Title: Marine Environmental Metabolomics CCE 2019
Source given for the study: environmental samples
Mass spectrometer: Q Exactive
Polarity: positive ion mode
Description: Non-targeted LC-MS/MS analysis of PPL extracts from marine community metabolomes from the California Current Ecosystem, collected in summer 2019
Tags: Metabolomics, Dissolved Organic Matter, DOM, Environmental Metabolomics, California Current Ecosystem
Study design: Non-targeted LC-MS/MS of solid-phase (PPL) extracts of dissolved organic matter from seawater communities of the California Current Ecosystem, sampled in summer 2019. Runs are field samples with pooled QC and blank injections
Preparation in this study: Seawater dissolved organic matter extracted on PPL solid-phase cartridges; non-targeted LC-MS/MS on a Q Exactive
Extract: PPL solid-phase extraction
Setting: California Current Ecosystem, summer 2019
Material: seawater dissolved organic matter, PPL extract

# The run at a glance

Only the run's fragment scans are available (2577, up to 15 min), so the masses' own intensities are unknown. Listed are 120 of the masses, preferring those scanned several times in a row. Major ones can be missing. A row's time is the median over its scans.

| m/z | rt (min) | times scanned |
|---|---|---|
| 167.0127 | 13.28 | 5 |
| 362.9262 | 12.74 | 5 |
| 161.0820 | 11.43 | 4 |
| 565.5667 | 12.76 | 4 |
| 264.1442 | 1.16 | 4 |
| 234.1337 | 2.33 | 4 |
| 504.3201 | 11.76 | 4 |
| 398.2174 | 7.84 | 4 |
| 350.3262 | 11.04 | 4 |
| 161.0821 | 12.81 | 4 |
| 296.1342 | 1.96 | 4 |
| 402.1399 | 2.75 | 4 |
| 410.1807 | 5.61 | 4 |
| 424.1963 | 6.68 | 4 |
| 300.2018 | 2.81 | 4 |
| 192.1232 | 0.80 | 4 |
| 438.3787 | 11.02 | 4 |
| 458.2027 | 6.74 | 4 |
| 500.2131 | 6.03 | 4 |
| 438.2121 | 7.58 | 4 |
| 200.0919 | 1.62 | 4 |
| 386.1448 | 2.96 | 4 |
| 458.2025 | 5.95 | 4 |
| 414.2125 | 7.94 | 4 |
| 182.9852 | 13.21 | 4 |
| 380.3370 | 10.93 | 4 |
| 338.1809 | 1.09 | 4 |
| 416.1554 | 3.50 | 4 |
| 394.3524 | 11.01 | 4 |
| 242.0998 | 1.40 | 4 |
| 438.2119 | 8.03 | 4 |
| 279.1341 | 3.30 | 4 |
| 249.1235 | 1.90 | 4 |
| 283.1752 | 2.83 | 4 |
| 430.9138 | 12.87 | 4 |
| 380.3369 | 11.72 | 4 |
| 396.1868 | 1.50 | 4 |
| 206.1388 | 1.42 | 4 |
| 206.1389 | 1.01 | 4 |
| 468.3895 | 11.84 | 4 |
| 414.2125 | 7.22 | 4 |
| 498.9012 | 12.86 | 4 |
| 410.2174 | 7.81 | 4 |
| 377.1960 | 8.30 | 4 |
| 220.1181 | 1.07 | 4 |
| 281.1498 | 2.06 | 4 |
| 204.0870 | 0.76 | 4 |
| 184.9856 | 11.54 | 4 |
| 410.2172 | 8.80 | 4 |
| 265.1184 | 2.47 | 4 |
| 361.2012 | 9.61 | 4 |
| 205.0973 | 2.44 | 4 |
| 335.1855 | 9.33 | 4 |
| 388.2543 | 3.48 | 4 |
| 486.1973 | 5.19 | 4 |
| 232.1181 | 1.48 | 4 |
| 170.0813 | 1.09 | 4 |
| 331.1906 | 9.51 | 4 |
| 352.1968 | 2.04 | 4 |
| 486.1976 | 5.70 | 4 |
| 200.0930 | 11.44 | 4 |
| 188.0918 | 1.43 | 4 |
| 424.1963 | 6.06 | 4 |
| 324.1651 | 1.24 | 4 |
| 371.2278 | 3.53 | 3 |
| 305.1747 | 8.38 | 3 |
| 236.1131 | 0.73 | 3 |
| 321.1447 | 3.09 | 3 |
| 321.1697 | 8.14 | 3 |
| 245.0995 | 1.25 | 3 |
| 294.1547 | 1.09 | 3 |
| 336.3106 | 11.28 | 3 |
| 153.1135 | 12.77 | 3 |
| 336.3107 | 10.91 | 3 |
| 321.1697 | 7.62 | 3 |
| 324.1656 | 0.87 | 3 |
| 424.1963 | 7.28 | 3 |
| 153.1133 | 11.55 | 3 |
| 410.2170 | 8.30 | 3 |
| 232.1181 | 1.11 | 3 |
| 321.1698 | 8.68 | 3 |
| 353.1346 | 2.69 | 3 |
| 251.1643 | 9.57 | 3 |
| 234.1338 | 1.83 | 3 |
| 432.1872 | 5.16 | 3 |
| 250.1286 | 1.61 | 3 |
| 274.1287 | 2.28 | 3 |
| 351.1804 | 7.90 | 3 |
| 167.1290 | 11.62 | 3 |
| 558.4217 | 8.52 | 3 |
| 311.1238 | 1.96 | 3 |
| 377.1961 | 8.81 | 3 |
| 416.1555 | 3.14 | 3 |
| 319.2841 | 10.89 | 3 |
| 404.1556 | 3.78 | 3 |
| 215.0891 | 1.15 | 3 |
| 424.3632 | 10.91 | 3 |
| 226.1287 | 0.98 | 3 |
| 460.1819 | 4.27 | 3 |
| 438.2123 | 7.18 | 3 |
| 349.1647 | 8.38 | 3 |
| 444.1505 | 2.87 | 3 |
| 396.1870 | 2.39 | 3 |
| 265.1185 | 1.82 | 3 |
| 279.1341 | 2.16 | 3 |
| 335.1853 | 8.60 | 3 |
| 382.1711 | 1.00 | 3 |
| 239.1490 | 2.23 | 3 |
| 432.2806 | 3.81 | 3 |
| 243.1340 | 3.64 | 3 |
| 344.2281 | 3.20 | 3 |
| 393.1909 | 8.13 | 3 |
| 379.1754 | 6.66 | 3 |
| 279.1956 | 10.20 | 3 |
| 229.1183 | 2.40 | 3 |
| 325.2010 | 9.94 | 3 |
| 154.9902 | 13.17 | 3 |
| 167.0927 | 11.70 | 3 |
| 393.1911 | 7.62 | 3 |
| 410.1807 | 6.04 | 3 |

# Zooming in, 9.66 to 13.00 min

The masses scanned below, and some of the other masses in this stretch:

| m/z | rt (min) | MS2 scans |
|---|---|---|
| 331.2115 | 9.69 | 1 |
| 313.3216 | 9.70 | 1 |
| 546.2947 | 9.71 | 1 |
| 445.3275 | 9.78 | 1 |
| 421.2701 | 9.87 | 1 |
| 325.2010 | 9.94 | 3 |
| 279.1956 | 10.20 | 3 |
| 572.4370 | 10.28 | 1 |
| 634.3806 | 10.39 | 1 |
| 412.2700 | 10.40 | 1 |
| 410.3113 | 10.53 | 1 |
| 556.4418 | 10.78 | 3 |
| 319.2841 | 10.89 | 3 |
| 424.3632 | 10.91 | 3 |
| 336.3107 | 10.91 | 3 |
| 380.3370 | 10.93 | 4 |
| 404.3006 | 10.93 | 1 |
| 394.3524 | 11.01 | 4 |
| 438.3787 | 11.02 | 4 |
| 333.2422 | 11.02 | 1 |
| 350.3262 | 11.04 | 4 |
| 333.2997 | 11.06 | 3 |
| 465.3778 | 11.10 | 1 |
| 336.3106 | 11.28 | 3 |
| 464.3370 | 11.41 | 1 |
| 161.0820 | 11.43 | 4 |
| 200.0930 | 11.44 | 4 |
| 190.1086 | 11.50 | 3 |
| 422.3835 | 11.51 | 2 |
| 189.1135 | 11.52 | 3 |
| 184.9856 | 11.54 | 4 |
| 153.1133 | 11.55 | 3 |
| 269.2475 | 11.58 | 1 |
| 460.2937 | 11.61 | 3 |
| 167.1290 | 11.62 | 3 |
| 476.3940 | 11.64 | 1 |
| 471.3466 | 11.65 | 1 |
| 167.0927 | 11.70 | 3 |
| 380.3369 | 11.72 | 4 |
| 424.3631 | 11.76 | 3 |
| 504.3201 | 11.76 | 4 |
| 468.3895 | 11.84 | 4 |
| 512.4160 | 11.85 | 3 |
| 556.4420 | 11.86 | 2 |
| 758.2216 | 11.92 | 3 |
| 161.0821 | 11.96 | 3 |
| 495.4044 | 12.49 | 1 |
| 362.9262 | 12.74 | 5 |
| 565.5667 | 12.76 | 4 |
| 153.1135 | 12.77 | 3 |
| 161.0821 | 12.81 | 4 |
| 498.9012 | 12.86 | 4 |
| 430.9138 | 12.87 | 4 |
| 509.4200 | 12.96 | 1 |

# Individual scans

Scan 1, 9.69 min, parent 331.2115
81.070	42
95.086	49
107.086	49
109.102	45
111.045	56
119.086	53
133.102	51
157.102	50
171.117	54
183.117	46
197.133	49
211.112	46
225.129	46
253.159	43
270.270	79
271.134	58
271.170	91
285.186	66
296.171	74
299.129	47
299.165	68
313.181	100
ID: Tentative composition C17H31O6+.

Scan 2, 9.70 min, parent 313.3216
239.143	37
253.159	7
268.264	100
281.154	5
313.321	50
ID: Neutral losses: C2H7N to 268.264. Tentatively N-[3-(dimethylamino)propyl]tetradecanamide, CCCCCCCCCCCCCC(=O)NCCCN(C)C or a related isomer (C19H40N2O, [M+H]+). A better scan would help confirm this.

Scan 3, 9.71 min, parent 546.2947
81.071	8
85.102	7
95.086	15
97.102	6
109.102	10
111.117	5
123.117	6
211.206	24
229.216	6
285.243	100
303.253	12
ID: A weak lead: SQMG 14:0, C23H44O11S, [M+NH4]+.

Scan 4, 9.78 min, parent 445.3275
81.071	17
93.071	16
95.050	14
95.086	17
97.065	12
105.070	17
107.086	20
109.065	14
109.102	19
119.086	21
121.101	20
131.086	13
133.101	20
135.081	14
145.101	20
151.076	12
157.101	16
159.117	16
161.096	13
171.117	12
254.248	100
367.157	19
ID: Candidate ion formulas, none certain: C23H45N2O6+ 0.69. Top candidate: [M+H]+ of C23H44N2O6. Assuming C23H45N2O6+: peaks explained: 254.248 C16H32NO+, 133.101 C10H13+, 119.086 C9H11+.

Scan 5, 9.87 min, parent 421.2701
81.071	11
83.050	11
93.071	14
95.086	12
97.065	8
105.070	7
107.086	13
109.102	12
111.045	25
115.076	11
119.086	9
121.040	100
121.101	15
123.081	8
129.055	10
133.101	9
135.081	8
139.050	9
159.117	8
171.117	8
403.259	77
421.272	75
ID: Level 4: C23H37N2O5+.

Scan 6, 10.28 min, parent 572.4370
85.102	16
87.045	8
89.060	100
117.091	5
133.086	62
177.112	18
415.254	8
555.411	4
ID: Peaks explained: 177.112 C8H17O4+, 133.086 C6H13O3+, 89.060 C4H9O2+. Level 3: related to the [M+NH4]+ ion of Polidocanol, CCCCCCCCCCCCOCCOCCOCCOCCOCCOCCOCCOCCOCCO, with -C2H4 (-28.0313 Da). Ion C28H62NO10+, neutral C28H58O10. The formula is firmer than the structure.

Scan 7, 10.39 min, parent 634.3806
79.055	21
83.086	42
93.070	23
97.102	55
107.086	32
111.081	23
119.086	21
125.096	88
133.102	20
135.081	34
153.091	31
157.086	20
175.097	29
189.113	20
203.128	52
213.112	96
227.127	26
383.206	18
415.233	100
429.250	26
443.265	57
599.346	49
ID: C31H56NO12+; most likely C31H52O12 as [M+NH4]+. No structure assigned.

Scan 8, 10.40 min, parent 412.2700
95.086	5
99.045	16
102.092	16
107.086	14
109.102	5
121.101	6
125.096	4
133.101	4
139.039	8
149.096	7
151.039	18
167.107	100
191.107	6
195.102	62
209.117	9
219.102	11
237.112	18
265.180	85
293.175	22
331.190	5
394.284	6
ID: C22H38NO6+; most likely C22H34O6 as [M+NH4]+. No structure assigned.

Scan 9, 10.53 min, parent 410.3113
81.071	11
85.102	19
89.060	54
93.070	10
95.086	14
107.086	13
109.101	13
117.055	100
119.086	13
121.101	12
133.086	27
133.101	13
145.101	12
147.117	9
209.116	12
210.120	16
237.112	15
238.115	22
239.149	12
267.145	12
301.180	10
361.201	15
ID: Fragments: 133.086 C6H13O3+, 117.055 C5H9O3+, 107.086 C8H11+, 95.086 C7H11+, 89.060 C4H9O2+, 85.102 C6H13+. C20H44NO7+; most likely C20H40O7 as [M+NH4]+. No structure assigned.

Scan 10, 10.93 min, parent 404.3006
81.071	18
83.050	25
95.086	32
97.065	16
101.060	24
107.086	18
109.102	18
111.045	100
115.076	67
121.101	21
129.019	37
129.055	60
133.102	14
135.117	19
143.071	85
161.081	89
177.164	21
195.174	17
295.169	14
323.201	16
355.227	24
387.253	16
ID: Assigned ions: 161.081 C7H13O4+, 143.071 C7H11O3+, 111.045 C6H7O2+. C21H42NO6+; most likely C21H38O6 as [M+NH4]+. No structure assigned.

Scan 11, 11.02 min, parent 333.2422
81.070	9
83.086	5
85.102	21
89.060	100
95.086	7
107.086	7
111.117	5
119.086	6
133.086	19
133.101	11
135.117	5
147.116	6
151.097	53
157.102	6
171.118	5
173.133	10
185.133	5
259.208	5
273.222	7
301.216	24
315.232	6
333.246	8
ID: Assigned product ions: 301.216 C20H29O2+, 85.102 C6H13+. Composition C21H33O3+; not identified further.

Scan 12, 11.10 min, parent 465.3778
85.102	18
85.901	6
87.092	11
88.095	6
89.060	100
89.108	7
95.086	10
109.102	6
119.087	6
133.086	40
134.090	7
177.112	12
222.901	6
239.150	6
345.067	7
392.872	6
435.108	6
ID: Assigned ions: 239.150 C10H23O6+, 119.087 C9H11+, 109.102 C8H13+, 95.086 C7H11+, 85.102 C6H13+. C25H53O7+; most likely C25H52O7 as [M+H]+. No structure assigned. Likely class: Organooxygen compounds.

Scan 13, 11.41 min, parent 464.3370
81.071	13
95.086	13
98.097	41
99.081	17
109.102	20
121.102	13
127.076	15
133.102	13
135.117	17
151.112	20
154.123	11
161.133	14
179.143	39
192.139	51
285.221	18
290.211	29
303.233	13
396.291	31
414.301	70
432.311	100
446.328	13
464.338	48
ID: Peaks explained: 432.311 C26H42NO4+, 414.301 C26H40NO3+, 192.139 C12H18NO+, 98.097 C6H12N+. C27H46NO5+; most likely C27H45NO5 as [M+H]+. No structure assigned.

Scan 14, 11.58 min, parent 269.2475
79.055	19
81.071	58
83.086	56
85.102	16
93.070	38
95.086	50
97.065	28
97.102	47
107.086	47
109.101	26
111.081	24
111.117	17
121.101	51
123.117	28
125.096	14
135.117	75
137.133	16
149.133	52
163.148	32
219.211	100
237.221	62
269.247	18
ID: Neutral losses: CH4O to 237.221. Composition C17H33O2+; not identified further. Likely class: Fatty Acyls.

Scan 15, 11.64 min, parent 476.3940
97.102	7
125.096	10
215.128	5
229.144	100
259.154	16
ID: Assigned product ions: 259.154 C13H23O5+, 229.144 C12H21O4+, 125.096 C8H13O+, 97.102 C7H13+. C26H54NO6+; most likely C26H50O6 as [M+NH4]+. No structure assigned. Likely class: Fatty Acyls.

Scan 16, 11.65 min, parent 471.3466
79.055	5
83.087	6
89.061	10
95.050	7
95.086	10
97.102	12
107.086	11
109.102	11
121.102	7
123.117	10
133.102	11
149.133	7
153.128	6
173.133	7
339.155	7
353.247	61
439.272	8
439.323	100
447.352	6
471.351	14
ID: Fragment formulas: 439.323 C29H43O3+, 97.102 C7H13+. Composition C30H47O4+; not identified further.
Ranked candidates for C30H46O4 [M+H]+:
  0.06 Sinocalycanchinensin B, C=CC1CCC2C3(C)CCC(C(C)CCC=C(C)C(=O)O)C3(C)CCC23CC13CCC(=O)OC
  0.05 COC(=O)CCC1(C)C(C(C)=O)CC=C2C1CCC1(C)C(C(C)CC(=O)C=C(C)C)CCC21C
  0.89 something else

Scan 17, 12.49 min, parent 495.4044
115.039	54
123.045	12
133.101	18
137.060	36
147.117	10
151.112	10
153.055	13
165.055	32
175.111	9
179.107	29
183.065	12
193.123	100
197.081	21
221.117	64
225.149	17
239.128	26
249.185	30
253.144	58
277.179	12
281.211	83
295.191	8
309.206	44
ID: Tentative composition C30H55O5+.

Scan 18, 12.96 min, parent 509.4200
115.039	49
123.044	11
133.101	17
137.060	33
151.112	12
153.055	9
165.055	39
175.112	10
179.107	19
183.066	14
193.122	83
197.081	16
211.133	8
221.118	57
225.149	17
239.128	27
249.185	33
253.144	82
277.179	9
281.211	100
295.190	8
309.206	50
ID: Tentative composition C31H57O5+.

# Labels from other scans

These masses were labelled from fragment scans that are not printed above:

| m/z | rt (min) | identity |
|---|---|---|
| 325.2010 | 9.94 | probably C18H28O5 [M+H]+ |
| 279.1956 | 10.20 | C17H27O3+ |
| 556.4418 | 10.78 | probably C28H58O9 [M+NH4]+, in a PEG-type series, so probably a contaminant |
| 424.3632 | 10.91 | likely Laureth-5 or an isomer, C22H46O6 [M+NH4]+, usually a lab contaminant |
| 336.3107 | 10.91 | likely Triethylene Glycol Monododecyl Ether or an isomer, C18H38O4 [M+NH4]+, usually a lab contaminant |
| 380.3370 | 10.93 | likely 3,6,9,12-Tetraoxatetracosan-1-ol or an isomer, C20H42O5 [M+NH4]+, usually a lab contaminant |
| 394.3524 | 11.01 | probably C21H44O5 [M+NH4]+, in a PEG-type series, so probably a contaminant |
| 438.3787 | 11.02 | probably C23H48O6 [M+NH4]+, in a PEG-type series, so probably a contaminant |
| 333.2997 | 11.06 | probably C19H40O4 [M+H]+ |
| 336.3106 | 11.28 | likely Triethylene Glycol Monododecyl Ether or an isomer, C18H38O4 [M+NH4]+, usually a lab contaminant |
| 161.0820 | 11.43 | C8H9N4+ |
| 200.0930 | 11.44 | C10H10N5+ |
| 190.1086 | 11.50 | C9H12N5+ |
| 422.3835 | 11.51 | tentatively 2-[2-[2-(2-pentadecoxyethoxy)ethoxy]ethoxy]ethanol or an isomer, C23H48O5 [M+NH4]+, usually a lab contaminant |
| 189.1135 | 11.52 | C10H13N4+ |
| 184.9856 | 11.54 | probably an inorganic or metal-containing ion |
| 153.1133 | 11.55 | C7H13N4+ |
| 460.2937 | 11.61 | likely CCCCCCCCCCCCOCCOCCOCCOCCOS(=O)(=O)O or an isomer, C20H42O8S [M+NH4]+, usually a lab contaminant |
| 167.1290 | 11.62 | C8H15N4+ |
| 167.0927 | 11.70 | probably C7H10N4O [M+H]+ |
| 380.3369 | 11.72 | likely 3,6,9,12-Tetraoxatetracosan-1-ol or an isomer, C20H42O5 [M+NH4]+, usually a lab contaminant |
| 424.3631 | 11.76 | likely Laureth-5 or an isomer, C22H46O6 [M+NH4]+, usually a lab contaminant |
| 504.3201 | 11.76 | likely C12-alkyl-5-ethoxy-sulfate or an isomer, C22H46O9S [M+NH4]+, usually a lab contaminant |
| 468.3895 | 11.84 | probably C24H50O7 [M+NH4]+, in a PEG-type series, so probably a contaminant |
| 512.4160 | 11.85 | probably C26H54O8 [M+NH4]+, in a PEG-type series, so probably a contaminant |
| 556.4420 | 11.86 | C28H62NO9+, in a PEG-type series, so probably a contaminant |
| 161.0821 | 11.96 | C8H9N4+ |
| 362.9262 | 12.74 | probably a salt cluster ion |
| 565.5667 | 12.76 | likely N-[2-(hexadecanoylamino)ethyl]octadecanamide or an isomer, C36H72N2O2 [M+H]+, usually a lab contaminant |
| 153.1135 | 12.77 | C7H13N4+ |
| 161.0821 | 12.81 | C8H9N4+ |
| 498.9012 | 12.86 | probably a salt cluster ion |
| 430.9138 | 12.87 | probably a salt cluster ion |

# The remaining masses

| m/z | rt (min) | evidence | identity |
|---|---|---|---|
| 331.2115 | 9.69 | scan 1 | tentatively C17H31O6+ |
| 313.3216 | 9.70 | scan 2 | tentatively N-[3-(dimethylamino)propyl]tetradecanamide or an isomer, C19H40N2O [M+H]+, usually a lab contaminant |
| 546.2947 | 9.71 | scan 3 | tentatively SQMG 14:0, C23H44O11S [M+NH4]+ |
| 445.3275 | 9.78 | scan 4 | unknown |
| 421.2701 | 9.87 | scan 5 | C23H37N2O5+ |
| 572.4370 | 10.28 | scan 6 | probably C28H58O10 [M+NH4]+ |
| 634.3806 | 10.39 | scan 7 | probably C31H52O12 [M+NH4]+ |
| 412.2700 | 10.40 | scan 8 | probably C22H34O6 [M+NH4]+ |
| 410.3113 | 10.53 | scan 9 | probably C20H40O7 [M+NH4]+ |
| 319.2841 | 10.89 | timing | probably [M+H]+ of the molecule that gives 336.3107 (likely Triethylene Glycol Monododecyl Ether or an isomer), usually a lab contaminant |
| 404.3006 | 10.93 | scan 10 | probably C21H38O6 [M+NH4]+ |
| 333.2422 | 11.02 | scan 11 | C21H33O3+ |
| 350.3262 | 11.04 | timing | probably [M+NH4]+ of the molecule that gives 333.2997 (C19H40O4) |
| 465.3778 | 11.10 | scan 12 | probably C25H52O7 [M+H]+ |
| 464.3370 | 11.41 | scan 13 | probably C27H45NO5 [M+H]+ |
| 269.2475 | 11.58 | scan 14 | C17H33O2+ |
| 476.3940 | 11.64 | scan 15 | probably C26H50O6 [M+NH4]+ |
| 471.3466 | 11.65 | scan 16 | C30H47O4+ |
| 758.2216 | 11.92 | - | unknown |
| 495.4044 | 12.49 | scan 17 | tentatively C30H55O5+ |
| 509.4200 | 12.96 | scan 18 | tentatively C31H57O5+ |

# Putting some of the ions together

- At 10.91 min, 2 masses probably come from one molecule, likely Triethylene Glycol Monododecyl Ether or an isomer (C18H38O4), usually a lab contaminant: 336.3107 [M+NH4]+ and 319.2841 [M+H]+.
- At 11.06 min, 2 masses probably come from one molecule, C19H40O4: 333.2997 [M+H]+ and 350.3262 [M+NH4]+.